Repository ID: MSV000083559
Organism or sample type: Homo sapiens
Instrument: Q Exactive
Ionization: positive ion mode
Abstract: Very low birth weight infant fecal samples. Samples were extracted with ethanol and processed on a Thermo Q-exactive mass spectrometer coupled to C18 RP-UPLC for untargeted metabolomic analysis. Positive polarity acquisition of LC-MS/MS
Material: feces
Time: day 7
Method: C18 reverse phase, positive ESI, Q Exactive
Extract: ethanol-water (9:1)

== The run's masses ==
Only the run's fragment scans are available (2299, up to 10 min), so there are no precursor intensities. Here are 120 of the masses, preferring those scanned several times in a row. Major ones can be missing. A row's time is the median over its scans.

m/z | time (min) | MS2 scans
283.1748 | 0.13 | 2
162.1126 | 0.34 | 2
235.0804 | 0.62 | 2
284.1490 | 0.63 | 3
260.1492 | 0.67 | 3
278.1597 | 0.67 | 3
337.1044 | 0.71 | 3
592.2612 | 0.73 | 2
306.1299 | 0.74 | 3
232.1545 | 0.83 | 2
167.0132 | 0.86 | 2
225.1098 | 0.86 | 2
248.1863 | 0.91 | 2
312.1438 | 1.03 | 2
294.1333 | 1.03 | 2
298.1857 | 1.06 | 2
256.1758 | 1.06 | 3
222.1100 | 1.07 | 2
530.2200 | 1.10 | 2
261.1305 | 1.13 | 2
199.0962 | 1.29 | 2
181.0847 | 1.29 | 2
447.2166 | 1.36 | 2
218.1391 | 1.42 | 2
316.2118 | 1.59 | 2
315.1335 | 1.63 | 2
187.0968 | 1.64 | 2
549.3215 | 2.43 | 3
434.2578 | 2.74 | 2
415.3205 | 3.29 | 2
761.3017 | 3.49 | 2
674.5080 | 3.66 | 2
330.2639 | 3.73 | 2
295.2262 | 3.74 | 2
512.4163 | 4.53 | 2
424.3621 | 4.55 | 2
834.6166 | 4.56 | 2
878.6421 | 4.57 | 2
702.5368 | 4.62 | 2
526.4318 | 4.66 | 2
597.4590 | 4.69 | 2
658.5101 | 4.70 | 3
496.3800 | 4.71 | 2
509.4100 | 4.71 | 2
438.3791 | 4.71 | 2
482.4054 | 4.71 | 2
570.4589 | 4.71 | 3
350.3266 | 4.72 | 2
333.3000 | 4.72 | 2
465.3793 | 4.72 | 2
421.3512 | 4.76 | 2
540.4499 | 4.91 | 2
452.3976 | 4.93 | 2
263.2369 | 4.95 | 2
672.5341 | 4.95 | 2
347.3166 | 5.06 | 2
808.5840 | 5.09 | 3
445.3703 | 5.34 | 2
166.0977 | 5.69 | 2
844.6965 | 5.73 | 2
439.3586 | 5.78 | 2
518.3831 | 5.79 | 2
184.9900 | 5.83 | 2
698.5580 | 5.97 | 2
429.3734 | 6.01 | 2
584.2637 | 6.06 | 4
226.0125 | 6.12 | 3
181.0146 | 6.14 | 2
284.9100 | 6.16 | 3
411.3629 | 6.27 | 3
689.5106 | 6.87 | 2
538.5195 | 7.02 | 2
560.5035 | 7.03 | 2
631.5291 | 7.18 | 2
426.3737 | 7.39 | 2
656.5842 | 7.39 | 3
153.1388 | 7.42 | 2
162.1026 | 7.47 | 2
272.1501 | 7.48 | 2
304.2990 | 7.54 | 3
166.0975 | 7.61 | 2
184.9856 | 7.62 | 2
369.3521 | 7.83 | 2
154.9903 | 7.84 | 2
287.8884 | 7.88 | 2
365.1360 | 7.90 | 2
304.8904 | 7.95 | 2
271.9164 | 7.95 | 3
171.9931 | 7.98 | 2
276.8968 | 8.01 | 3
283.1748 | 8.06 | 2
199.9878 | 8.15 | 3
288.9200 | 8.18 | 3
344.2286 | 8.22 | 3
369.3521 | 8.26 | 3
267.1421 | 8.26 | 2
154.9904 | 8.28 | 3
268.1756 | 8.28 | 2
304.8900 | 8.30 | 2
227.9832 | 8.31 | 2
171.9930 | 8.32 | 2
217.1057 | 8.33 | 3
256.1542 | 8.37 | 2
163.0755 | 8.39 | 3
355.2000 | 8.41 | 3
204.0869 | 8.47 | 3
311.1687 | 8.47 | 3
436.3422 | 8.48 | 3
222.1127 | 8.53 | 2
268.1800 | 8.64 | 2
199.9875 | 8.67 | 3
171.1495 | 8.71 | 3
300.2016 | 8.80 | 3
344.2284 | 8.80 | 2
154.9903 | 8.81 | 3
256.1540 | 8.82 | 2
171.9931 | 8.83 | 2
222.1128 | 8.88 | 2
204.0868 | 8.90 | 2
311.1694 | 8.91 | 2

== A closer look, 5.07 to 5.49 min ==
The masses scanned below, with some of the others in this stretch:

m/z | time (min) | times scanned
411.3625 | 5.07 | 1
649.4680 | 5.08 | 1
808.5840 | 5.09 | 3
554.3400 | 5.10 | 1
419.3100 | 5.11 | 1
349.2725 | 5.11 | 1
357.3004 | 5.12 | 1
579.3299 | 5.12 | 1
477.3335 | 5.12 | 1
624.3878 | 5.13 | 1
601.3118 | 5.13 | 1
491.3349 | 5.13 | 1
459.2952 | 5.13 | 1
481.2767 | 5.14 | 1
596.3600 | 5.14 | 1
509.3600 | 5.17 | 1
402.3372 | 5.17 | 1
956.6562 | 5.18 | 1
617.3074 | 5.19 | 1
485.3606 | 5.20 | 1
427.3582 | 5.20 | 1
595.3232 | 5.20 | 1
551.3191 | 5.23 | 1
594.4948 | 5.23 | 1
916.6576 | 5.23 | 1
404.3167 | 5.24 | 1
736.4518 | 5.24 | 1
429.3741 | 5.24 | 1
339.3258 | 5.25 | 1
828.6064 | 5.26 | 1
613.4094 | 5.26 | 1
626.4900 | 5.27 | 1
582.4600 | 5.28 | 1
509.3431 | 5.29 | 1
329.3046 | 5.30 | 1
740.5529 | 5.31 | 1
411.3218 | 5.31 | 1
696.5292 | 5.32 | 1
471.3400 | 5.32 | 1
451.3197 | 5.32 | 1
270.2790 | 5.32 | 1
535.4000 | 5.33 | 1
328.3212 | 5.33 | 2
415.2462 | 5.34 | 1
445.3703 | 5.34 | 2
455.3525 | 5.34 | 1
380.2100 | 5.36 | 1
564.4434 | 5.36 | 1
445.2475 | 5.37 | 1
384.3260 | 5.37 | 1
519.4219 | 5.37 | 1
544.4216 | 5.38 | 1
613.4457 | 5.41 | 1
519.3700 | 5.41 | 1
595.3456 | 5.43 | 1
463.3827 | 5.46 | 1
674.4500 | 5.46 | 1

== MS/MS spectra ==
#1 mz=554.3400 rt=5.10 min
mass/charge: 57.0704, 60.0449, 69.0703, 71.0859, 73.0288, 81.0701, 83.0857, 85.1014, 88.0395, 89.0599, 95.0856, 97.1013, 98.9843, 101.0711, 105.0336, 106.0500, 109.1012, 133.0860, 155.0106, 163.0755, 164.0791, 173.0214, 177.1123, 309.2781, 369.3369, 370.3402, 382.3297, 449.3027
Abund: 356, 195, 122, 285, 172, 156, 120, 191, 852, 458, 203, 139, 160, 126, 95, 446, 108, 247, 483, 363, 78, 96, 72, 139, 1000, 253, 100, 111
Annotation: Small ions: 109.1012 C8H13+, 106.0500 C3H8NO3+, 101.0711 C4H9N2O+, 97.1013 C7H13+, 95.0856 C7H11+, 89.0599 C4H9O2+, 88.0395 C3H6NO2+, 85.1014 C6H13+, 83.0857 C6H11+, 81.0701 C6H9+, 73.0288 C3H5O2+, 71.0859 C5H11+, 69.0703 C5H9+, 60.0449 C2H6NO+, 57.0704 C4H9+. Possible markers: 89.0599 (polyethylene glycol unit).

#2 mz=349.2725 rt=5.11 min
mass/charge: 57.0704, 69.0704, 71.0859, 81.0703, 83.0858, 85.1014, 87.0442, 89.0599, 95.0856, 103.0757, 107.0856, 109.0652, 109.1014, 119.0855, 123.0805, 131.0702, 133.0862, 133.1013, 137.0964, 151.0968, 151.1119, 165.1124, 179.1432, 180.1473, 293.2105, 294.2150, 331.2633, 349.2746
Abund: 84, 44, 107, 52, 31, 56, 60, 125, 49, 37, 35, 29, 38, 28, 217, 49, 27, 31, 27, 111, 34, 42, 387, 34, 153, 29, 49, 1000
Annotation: C22H37O3+; most likely C22H36O3 as [M+H]+. No structure assigned. This scan alone may not settle the call.
Assigned peaks: m/z 349.2746 precursor; m/z 331.2633 C22H35O2+ (loss of H2O); m/z 293.2105 C18H29O3+ (loss of C4H8); m/z 179.1432 C12H19O+ (loss of C10H18O2); m/z 151.1119 C10H15O+ (loss of C12H22O2); m/z 137.0964 C9H13O+; m/z 133.1013 C10H13+; m/z 131.0702 C6H11O3+; m/z 123.0805 C8H11O+; m/z 119.0855 C9H11+; m/z 109.1014 C8H13+; m/z 109.0652 C7H9O+; m/z 107.0856 C8H11+; m/z 103.0757 C5H11O2+; m/z 95.0856 C7H11+; m/z 87.0442 C4H7O2+; m/z 85.1014 C6H13+; m/z 83.0858 C6H11+; m/z 81.0703 C6H9+; m/z 71.0859 C5H11+; m/z 69.0704 C5H9+; m/z 57.0704 C4H9+
Possible structures for C22H36O3 [M+H]+ (probability): 0.26 12,15-Epoxy-13,14-dimethyleicosa-10,12,14-trienoic acid, CCCCCc1oc(C=CCCCCCCCCC(=O)O)c(C)c1C; 0.74 other

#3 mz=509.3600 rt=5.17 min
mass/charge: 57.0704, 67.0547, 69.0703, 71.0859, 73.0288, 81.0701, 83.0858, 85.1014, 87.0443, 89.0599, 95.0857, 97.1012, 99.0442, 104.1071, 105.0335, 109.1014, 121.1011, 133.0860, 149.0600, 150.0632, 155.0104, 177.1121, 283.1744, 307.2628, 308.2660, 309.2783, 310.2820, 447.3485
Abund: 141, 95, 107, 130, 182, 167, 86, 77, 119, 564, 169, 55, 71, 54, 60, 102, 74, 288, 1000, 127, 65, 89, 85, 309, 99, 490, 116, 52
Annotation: Best ion formula, uncertain: C31H50NaO4+. Another ion of the same compound would help confirm this.
Assigned peaks: m/z 447.3485 C28H47O4+ (loss of C3H3Na); m/z 149.0600 C9H9O2+; m/z 121.1011 C9H13+; m/z 109.1014 C8H13+; m/z 105.0335 C7H5O+; m/z 99.0442 C5H7O2+; m/z 97.1012 C7H13+; m/z 95.0857 C7H11+; m/z 87.0443 C4H7O2+; m/z 85.1014 C6H13+; m/z 83.0858 C6H11+; m/z 81.0701 C6H9+; m/z 73.0288 C3H5O2+; m/z 71.0859 C5H11+; m/z 69.0703 C5H9+; m/z 67.0547 C5H7+; m/z 57.0704 C4H9+

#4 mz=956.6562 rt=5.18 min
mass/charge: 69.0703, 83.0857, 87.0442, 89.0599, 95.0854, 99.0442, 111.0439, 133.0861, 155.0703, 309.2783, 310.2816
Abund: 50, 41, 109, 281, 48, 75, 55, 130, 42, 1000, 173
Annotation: Best ion formula, uncertain: C48H94NO17+.
Assigned peaks: m/z 309.2783 C20H37O2+; m/z 155.0703 C8H11O3+; m/z 133.0861 C6H13O3+; m/z 111.0439 C6H7O2+; m/z 99.0442 C5H7O2+; m/z 95.0854 C7H11+; m/z 89.0599 C4H9O2+; m/z 87.0442 C4H7O2+; m/z 83.0857 C6H11+; m/z 69.0703 C5H9+

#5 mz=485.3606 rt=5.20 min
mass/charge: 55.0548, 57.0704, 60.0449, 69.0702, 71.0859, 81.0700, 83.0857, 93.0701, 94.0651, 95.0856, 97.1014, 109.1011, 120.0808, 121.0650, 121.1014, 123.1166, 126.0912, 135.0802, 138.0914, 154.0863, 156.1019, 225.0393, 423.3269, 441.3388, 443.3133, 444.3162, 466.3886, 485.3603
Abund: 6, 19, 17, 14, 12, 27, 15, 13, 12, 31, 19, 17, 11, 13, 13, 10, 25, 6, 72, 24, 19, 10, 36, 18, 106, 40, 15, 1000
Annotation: Precursor loses C3H6 to 443.3133. Small ions: 123.1166 C9H15+, 121.1014 C9H13+, 120.0808 C8H10N+, 109.1011 C8H13+, 97.1014 C7H13+, 95.0856 C7H11+, 94.0651 C6H8N+, 93.0701 C7H9+, 83.0857 C6H11+, 81.0700 C6H9+, 71.0859 C5H11+, 69.0702 C5H9+, 60.0449 C2H6NO+, 57.0704 C4H9+, 55.0548 C4H7+.

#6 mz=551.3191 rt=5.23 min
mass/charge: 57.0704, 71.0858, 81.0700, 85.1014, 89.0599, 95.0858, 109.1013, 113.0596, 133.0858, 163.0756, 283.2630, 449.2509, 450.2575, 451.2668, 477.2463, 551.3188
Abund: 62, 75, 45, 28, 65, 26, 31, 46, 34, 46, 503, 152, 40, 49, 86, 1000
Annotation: C28H48NaO9+; most likely C28H48O9 as [M+Na]+. No structure assigned.
Assigned peaks: m/z 551.3188 precursor; m/z 477.2463 C24H38NaO8+ (loss of C4H10O); m/z 449.2509 C23H38NaO7+ (loss of C5H10O2); m/z 283.2630 C18H35O2+; m/z 163.0756 C10H11O2+; m/z 133.0858 C6H13O3+; m/z 113.0596 C6H9O2+; m/z 109.1013 C8H13+; m/z 95.0858 C7H11+; m/z 89.0599 C4H9O2+; m/z 85.1014 C6H13+; m/z 81.0700 C6H9+; m/z 71.0858 C5H11+; m/z 57.0704 C4H9+

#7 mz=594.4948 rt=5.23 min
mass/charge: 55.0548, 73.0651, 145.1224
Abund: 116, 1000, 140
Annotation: Best ion formula, uncertain: C32H68NO8+.
Assigned peaks: m/z 145.1224 C8H17O2+; m/z 73.0651 C4H9O+; m/z 55.0548 C4H7+
Possible structures for C32H64O8 [M+NH4]+ (probability): 0.32 1,6,11,16,21,26,31,36-octaoxacyclotetracontane, C1CCOCCCCOCCCCOCCCCOCCCCOCCCCOCCCCOCCCCOC1; 0.68 other

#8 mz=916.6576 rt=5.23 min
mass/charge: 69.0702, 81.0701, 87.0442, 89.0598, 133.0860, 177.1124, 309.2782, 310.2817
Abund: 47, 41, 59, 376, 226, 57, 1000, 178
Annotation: [M+NH4]+ of C46H90O16; probably CCCCCCCCC=CCCCCCCCC(=O)OCCOCCOCCOCCOCCOCCOCCOCCOCCOCCOCCOCCOCCOCCO or a near isomer.
Assigned peaks: m/z 309.2782 C20H37O2+; m/z 177.1124 C8H17O4+; m/z 133.0860 C6H13O3+; m/z 89.0598 C4H9O2+; m/z 87.0442 C4H7O2+; m/z 81.0701 C6H9+; m/z 69.0702 C5H9+

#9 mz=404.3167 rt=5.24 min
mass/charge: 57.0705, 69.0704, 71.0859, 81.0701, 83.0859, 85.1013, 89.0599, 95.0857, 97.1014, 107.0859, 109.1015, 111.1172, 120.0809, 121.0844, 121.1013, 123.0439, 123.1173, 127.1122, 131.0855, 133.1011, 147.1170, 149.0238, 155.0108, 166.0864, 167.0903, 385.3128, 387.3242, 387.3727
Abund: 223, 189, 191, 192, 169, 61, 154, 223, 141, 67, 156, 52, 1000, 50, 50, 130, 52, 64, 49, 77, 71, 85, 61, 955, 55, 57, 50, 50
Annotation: Tentatively Phe-C16:0, CCCCCCCCCCCCCCCC(=O)NC(Cc1ccccc1)C(=O)O or a related isomer (C25H41NO3, [M+H]+). Likely class: Carboxylic acids and derivatives.
Assigned peaks: m/z 166.0864 C9H12NO2+; m/z 149.0238 C8H5O3+; m/z 147.1170 C11H15+; m/z 133.1011 C10H13+; m/z 131.0855 C10H11+; m/z 127.1122 C8H15O+; m/z 123.1173 C9H15+; m/z 123.0439 C7H7O2+; m/z 121.1013 C9H13+; m/z 120.0809 C8H10N+; m/z 111.1172 C8H15+; m/z 109.1015 C8H13+; m/z 107.0859 C8H11+; m/z 97.1014 C7H13+; m/z 95.0857 C7H11+; m/z 85.1013 C6H13+; m/z 83.0859 C6H11+; m/z 81.0701 C6H9+; m/z 71.0859 C5H11+; m/z 69.0704 C5H9+; m/z 57.0705 C4H9+

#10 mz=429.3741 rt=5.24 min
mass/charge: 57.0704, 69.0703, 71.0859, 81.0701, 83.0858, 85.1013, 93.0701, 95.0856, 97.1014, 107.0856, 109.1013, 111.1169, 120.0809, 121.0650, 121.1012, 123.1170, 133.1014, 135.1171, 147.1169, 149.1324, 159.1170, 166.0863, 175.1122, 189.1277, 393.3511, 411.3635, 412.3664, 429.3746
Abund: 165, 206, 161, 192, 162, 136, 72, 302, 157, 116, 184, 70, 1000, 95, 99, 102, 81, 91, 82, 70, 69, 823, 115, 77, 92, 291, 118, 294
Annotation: Precursor loses H2O to 411.3635. Small ions: 159.1170 C12H15+, 149.1324 C11H17+, 147.1169 C11H15+, 135.1171 C10H15+, 133.1014 C10H13+, 123.1170 C9H15+, 121.1012 C9H13+, 120.0809 C8H10N+, 111.1169 C8H15+, 109.1013 C8H13+, 107.0856 C8H11+, 97.1014 C7H13+, 95.0856 C7H11+, 93.0701 C7H9+, 85.1013 C6H13+, 83.0858 C6H11+, 81.0701 C6H9+, 71.0859 C5H11+, 69.0703 C5H9+, 57.0704 C4H9+. Possible markers: 120.0809 (phenylalanine immonium).

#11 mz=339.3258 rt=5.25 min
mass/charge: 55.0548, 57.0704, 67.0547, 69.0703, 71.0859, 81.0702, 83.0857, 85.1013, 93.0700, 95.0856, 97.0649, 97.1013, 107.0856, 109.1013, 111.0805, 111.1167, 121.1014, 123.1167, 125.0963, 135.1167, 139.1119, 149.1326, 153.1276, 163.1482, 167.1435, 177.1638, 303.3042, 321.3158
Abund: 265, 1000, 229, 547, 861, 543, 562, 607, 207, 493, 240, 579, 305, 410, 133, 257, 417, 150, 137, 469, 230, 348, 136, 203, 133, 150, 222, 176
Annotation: C22H43O2+; most likely C22H44O3 as [M+H-H2O]+. No structure assigned.
Assigned peaks: m/z 321.3158 C22H41O+ (loss of H2O); m/z 303.3042 C22H39+ (loss of 2 H2O); m/z 177.1638 C13H21+; m/z 167.1435 C11H19O+ (loss of C11H24O); m/z 163.1482 C12H19+; m/z 153.1276 C10H17O+ (loss of C12H26O); m/z 149.1326 C11H17+; m/z 139.1119 C9H15O+; m/z 135.1167 C10H15+; m/z 125.0963 C8H13O+; m/z 123.1167 C9H15+; m/z 121.1014 C9H13+; m/z 111.1167 C8H15+; m/z 111.0805 C7H11O+; m/z 109.1013 C8H13+; m/z 107.0856 C8H11+; m/z 97.1013 C7H13+; m/z 97.0649 C6H9O+; m/z 95.0856 C7H11+; m/z 93.0700 C7H9+; m/z 85.1013 C6H13+; m/z 83.0857 C6H11+; m/z 81.0702 C6H9+; m/z 71.0859 C5H11+; m/z 69.0703 C5H9+; m/z 67.0547 C5H7+; m/z 57.0704 C4H9+; m/z 55.0548 C4H7+

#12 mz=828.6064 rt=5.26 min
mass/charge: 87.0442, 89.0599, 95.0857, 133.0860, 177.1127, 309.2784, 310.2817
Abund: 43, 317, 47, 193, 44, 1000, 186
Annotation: Tentatively CCCCCCCCC=CCCCCCCCC(=O)OCCOCCOCCOCCOCCOCCOCCOCCOCCOCCOCCOCCO or a related isomer (C42H82O14, [M+NH4]+).
Assigned peaks: m/z 309.2784 C20H37O2+; m/z 177.1127 C8H17O4+; m/z 133.0860 C6H13O3+; m/z 95.0857 C7H11+; m/z 89.0599 C4H9O2+; m/z 87.0442 C4H7O2+

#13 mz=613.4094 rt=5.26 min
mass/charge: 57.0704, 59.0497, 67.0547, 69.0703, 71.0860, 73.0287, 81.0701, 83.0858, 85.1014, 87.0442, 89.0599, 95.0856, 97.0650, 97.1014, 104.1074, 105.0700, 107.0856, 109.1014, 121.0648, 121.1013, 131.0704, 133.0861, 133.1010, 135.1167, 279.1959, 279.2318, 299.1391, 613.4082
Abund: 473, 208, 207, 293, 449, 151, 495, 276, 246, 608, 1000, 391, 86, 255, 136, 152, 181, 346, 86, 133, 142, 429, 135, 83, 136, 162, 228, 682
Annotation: C35H58NaO7+; most likely C35H58O7 as [M+Na]+. No structure assigned. Another ion of the same compound would help confirm this.
Assigned peaks: m/z 613.4082 precursor; m/z 279.2318 C18H31O2+; m/z 279.1959 C17H27O3+; m/z 135.1167 C10H15+; m/z 133.1010 C10H13+; m/z 131.0704 C6H11O3+; m/z 121.1013 C9H13+; m/z 121.0648 C8H9O+; m/z 109.1014 C8H13+; m/z 107.0856 C8H11+; m/z 105.0700 C8H9+; m/z 97.1014 C7H13+; m/z 97.0650 C6H9O+; m/z 95.0856 C7H11+; m/z 87.0442 C4H7O2+; m/z 85.1014 C6H13+; m/z 83.0858 C6H11+; m/z 81.0701 C6H9+; m/z 73.0287 C3H5O2+; m/z 71.0860 C5H11+; m/z 69.0703 C5H9+; m/z 67.0547 C5H7+; m/z 59.0497 C3H7O+; m/z 57.0704 C4H9+

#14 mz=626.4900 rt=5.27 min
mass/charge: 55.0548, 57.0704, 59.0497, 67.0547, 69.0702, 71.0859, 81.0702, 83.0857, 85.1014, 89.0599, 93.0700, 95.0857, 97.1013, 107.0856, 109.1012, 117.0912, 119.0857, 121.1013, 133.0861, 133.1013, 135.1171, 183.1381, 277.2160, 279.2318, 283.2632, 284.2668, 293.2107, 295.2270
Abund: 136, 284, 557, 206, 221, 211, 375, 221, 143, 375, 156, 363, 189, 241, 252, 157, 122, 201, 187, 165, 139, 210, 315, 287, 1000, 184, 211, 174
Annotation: Small ions: 135.1171 C10H15+, 133.1013 C10H13+, 121.1013 C9H13+, 119.0857 C9H11+, 109.1012 C8H13+, 107.0856 C8H11+, 97.1013 C7H13+, 95.0857 C7H11+, 93.0700 C7H9+, 89.0599 C4H9O2+, 85.1014 C6H13+, 83.0857 C6H11+, 81.0702 C6H9+, 71.0859 C5H11+, 69.0702 C5H9+, 67.0547 C5H7+, 59.0497 C3H7O+, 57.0704 C4H9+, 55.0548 C4H7+. Possible markers: 89.0599 (polyethylene glycol unit).

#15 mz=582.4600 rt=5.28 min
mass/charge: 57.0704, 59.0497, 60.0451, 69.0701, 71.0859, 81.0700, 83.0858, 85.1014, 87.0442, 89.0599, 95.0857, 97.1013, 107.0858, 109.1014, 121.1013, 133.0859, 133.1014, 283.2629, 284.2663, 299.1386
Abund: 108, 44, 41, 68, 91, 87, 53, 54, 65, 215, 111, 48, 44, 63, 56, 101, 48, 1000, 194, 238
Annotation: Tentatively CCCCCCCCCCCCCCCC(=O)OCCOCCOCCOCCOCCOCCOCCO or a related isomer (C30H60O9, [M+NH4]+).
Assigned peaks: m/z 283.2629 C18H35O2+; m/z 133.1014 C10H13+; m/z 133.0859 C6H13O3+; m/z 121.1013 C9H13+; m/z 109.1014 C8H13+; m/z 107.0858 C8H11+; m/z 97.1013 C7H13+; m/z 95.0857 C7H11+; m/z 89.0599 C4H9O2+; m/z 87.0442 C4H7O2+; m/z 85.1014 C6H13+; m/z 83.0858 C6H11+; m/z 81.0700 C6H9+; m/z 71.0859 C5H11+; m/z 69.0701 C5H9+; m/z 59.0497 C3H7O+; m/z 57.0704 C4H9+

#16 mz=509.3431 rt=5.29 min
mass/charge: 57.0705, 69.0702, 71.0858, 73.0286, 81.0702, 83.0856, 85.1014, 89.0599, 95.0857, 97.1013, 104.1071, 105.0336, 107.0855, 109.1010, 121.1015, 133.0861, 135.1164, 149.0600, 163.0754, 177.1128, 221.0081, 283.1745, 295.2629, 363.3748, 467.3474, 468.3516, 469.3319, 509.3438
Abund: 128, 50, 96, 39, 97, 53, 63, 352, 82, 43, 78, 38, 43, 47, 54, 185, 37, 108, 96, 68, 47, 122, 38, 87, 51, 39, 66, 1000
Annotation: Best ion formula, uncertain: C27H50NaO7+.
Assigned peaks: m/z 509.3438 precursor; m/z 295.2629 C19H35O2+; m/z 283.1745 C12H27O7+; m/z 163.0754 C10H11O2+; m/z 149.0600 C9H9O2+; m/z 135.1164 C10H15+; m/z 121.1015 C9H13+; m/z 109.1010 C8H13+; m/z 107.0855 C8H11+; m/z 105.0336 C7H5O+; m/z 97.1013 C7H13+; m/z 95.0857 C7H11+; m/z 85.1014 C6H13+; m/z 83.0856 C6H11+; m/z 81.0702 C6H9+; m/z 73.0286 C3H5O2+; m/z 71.0858 C5H11+; m/z 69.0702 C5H9+; m/z 57.0705 C4H9+

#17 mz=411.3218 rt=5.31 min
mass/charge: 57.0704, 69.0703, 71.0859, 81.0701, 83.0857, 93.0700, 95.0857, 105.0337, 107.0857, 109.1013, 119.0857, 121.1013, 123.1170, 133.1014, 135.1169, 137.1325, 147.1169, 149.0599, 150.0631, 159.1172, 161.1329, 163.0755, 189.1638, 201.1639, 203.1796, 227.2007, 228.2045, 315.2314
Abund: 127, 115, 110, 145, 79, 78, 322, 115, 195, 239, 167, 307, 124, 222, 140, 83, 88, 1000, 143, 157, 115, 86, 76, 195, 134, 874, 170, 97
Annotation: Ranked ion formulas (unconfirmed): C23H43N2O4+, score 0.70. If right, neutral C23H42N2O4, [M+H]+. Under C23H43N2O4+: fragment formulas: 315.2314 C21H31O2+, 227.2007 C14H27O2+, 203.1796 C15H23+, 201.1639 C15H21+, 189.1638 C14H21+, 163.0755 C10H11O2+, 161.1329 C12H17+, 159.1172 C12H15+, 149.0599 C9H9O2+, 147.1169 C11H15+, 137.1325 C10H17+, 135.1169 C10H15+, 133.1014 C10H13+, 123.1170 C9H15+, 121.1013 C9H13+, 119.0857 C9H11+, 109.1013 C8H13+, 107.0857 C8H11+, 105.0337 C7H5O+, 95.0857 C7H11+, 93.0700 C7H9+, 83.0857 C6H11+, 81.0701 C6H9+, 71.0859 C5H11+, 69.0703 C5H9+, 57.0704 C4H9+.

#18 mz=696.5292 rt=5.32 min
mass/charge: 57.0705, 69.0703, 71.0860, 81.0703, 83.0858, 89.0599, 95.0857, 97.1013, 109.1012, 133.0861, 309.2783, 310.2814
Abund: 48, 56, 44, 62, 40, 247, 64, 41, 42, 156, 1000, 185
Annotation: Tentatively CCCCCCCCC=CCCCCCCCC(=O)OCCOCCOCCOCCOCCOCCOCCOCCOCCO or a related isomer (C36H70O11, [M+NH4]+). Likely class: Fatty Acyls.
Assigned peaks: m/z 309.2783 C20H37O2+; m/z 133.0861 C6H13O3+; m/z 109.1012 C8H13+; m/z 97.1013 C7H13+; m/z 95.0857 C7H11+; m/z 89.0599 C4H9O2+; m/z 83.0858 C6H11+; m/z 81.0703 C6H9+; m/z 71.0860 C5H11+; m/z 69.0703 C5H9+; m/z 57.0705 C4H9+

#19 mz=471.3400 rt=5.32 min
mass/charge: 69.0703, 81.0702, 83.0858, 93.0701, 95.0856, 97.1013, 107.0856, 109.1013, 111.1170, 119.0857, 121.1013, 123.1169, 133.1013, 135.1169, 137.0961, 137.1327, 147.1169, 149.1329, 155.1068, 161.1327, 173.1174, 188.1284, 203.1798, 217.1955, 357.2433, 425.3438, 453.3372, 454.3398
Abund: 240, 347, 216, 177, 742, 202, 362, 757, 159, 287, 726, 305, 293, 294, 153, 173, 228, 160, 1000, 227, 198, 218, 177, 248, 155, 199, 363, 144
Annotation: Small ions: 161.1327 C12H17+, 149.1329 C11H17+, 147.1169 C11H15+, 137.1327 C10H17+, 135.1169 C10H15+, 133.1013 C10H13+, 123.1169 C9H15+, 121.1013 C9H13+, 119.0857 C9H11+, 111.1170 C8H15+, 109.1013 C8H13+, 107.0856 C8H11+, 97.1013 C7H13+, 95.0856 C7H11+, 93.0701 C7H9+, 83.0858 C6H11+, 81.0702 C6H9+, 69.0703 C5H9+.

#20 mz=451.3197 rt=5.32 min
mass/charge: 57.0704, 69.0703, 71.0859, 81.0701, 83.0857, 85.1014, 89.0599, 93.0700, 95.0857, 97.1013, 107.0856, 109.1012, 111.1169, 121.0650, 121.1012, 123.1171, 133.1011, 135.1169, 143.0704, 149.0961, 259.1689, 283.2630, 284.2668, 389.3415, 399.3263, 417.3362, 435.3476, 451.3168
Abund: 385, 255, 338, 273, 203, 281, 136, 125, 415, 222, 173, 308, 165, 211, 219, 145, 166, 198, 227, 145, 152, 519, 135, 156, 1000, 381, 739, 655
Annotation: Small ions: 135.1169 C10H15+, 133.1011 C10H13+, 123.1171 C9H15+, 121.1012 C9H13+, 111.1169 C8H15+, 109.1012 C8H13+, 107.0856 C8H11+, 97.1013 C7H13+, 95.0857 C7H11+, 93.0700 C7H9+, 89.0599 C4H9O2+, 85.1014 C6H13+, 83.0857 C6H11+, 81.0701 C6H9+, 71.0859 C5H11+, 69.0703 C5H9+, 57.0704 C4H9+.

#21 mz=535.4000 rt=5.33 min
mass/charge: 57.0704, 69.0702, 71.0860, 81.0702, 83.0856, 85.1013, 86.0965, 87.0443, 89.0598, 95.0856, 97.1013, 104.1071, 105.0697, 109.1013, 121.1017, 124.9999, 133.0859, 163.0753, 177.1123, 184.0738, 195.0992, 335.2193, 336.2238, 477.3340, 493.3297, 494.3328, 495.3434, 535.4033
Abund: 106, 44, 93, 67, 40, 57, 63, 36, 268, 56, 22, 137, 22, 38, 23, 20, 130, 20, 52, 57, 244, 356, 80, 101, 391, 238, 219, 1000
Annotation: Small ions: 121.1017 C9H13+, 109.1013 C8H13+, 105.0697 C8H9+, 104.1071 C5H14NO+, 97.1013 C7H13+, 95.0856 C7H11+, 89.0598 C4H9O2+, 87.0443 C4H7O2+, 86.0965 C5H12N+, 85.1013 C6H13+, 83.0856 C6H11+, 81.0702 C6H9+, 71.0860 C5H11+, 69.0702 C5H9+, 57.0704 C4H9+. Possible markers: 104.1071 (choline), 89.0598 (polyethylene glycol unit).

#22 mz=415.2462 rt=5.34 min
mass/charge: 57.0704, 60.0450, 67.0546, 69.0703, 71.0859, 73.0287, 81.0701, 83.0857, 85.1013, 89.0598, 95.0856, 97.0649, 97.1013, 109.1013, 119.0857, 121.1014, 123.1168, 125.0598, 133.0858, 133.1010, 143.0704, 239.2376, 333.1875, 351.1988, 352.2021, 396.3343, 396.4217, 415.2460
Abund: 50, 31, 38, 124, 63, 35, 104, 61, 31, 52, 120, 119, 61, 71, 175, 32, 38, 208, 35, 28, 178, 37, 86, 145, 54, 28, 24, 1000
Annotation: Small ions: 133.1010 C10H13+, 123.1168 C9H15+, 121.1014 C9H13+, 119.0857 C9H11+, 109.1013 C8H13+, 97.1013 C7H13+, 95.0856 C7H11+, 89.0598 C4H9O2+, 85.1013 C6H13+, 83.0857 C6H11+, 81.0701 C6H9+, 73.0287 C3H5O2+, 71.0859 C5H11+, 69.0703 C5H9+, 67.0546 C5H7+, 60.0450 C2H6NO+, 57.0704 C4H9+. Possible markers: 89.0598 (polyethylene glycol unit).

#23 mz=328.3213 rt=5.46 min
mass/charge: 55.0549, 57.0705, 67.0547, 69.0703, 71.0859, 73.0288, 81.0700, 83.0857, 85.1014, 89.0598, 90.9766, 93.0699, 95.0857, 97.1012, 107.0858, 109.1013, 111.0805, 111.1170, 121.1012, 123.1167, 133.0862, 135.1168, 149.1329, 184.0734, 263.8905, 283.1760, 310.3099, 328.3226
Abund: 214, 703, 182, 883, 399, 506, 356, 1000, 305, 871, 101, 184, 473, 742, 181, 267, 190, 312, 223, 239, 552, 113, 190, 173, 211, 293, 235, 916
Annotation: C20H42NO2+; most likely C20H41NO2 as [M+H]+. No structure assigned.
Assigned peaks: m/z 328.3226 precursor; m/z 310.3099 C20H40NO+ (loss of H2O); m/z 149.1329 C11H17+; m/z 135.1168 C10H15+; m/z 123.1167 C9H15+; m/z 121.1012 C9H13+; m/z 111.1170 C8H15+; m/z 111.0805 C7H11O+; m/z 109.1013 C8H13+; m/z 107.0858 C8H11+; m/z 97.1012 C7H13+; m/z 95.0857 C7H11+; m/z 93.0699 C7H9+; m/z 85.1014 C6H13+; m/z 83.0857 C6H11+; m/z 81.0700 C6H9+; m/z 73.0288 C3H5O2+; m/z 71.0859 C5H11+; m/z 69.0703 C5H9+; m/z 67.0547 C5H7+; m/z 57.0705 C4H9+; m/z 55.0549 C4H7+

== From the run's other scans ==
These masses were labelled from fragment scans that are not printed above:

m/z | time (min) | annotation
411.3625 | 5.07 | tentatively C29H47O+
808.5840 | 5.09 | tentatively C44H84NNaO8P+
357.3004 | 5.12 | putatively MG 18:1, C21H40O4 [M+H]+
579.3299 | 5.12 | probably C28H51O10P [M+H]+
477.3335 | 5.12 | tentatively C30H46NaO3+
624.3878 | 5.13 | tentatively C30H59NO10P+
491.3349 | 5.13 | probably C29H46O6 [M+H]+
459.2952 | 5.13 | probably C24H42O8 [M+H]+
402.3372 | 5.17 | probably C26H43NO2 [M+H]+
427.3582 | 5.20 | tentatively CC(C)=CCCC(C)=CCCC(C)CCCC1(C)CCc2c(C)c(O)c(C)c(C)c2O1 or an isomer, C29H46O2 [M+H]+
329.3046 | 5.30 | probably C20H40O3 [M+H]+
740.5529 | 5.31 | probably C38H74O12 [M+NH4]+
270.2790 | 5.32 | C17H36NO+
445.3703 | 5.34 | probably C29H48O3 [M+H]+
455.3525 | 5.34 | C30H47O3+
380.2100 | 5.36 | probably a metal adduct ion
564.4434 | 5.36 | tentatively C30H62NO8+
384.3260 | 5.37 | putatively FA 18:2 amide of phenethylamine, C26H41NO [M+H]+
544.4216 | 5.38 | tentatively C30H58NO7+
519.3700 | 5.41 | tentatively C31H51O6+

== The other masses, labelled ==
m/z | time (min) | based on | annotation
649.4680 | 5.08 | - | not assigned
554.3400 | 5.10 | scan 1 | not assigned
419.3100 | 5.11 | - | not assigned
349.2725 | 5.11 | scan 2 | probably C22H36O3 [M+H]+
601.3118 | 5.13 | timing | probably [M+Na]+ of the molecule that gives 579.3299 (C28H51O10P)
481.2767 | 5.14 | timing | probably [M+Na]+ of the molecule that gives 459.2952 (C24H42O8)
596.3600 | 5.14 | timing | probably [M+NH4]+ of the molecule that gives 579.3299 (C28H51O10P)
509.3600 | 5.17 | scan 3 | tentatively C31H50NaO4+
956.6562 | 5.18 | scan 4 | tentatively C48H94NO17+
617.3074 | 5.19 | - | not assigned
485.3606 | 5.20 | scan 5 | not assigned
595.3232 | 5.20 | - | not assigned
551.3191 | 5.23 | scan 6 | probably C28H48O9 [M+Na]+
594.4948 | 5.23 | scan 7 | tentatively C32H68NO8+
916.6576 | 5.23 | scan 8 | likely CCCCCCCCC=CCCCCCCCC(=O)OCCOCCOCCOCCOCCOCCOCCOCCOCCOCCOCCOCCOCCOCCO or an isomer, C46H90O16 [M+NH4]+, usually a lab contaminant
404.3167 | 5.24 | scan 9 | tentatively Phe-C16:0 or an isomer, C25H41NO3 [M+H]+
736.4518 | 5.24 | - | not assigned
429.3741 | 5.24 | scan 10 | not assigned
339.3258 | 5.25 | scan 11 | probably C22H44O3 [M+H-H2O]+
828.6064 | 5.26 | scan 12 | tentatively CCCCCCCCC=CCCCCCCCC(=O)OCCOCCOCCOCCOCCOCCOCCOCCOCCOCCOCCOCCO or an isomer, C42H82O14 [M+NH4]+, usually a lab contaminant
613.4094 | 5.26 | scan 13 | probably C35H58O7 [M+Na]+
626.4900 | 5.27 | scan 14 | not assigned
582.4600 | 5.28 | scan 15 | tentatively CCCCCCCCCCCCCCCC(=O)OCCOCCOCCOCCOCCOCCOCCO or an isomer, C30H60O9 [M+NH4]+, usually a lab contaminant
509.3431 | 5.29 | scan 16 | tentatively C27H50NaO7+
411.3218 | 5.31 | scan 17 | not assigned
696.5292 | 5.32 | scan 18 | tentatively CCCCCCCCC=CCCCCCCCC(=O)OCCOCCOCCOCCOCCOCCOCCOCCOCCO or an isomer, C36H70O11 [M+NH4]+, usually a lab contaminant
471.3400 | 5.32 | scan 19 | not assigned
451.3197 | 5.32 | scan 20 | not assigned
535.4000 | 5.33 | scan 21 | not assigned
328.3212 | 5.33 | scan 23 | probably C20H41NO2 [M+H]+
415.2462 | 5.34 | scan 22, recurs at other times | not assigned (perhaps background, or a peak's tail)
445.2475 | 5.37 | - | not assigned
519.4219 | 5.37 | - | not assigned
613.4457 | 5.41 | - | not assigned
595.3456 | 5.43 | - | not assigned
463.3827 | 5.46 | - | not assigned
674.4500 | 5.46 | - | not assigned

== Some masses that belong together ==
- At 5.12 min, 3 masses probably come from one molecule, C28H51O10P: 579.3299 [M+H]+, 601.3118 [M+Na]+ and 596.3600 [M+NH4]+.
- At 5.13 min, 2 masses probably come from one molecule, C24H42O8: 459.2952 [M+H]+ and 481.2767 [M+Na]+.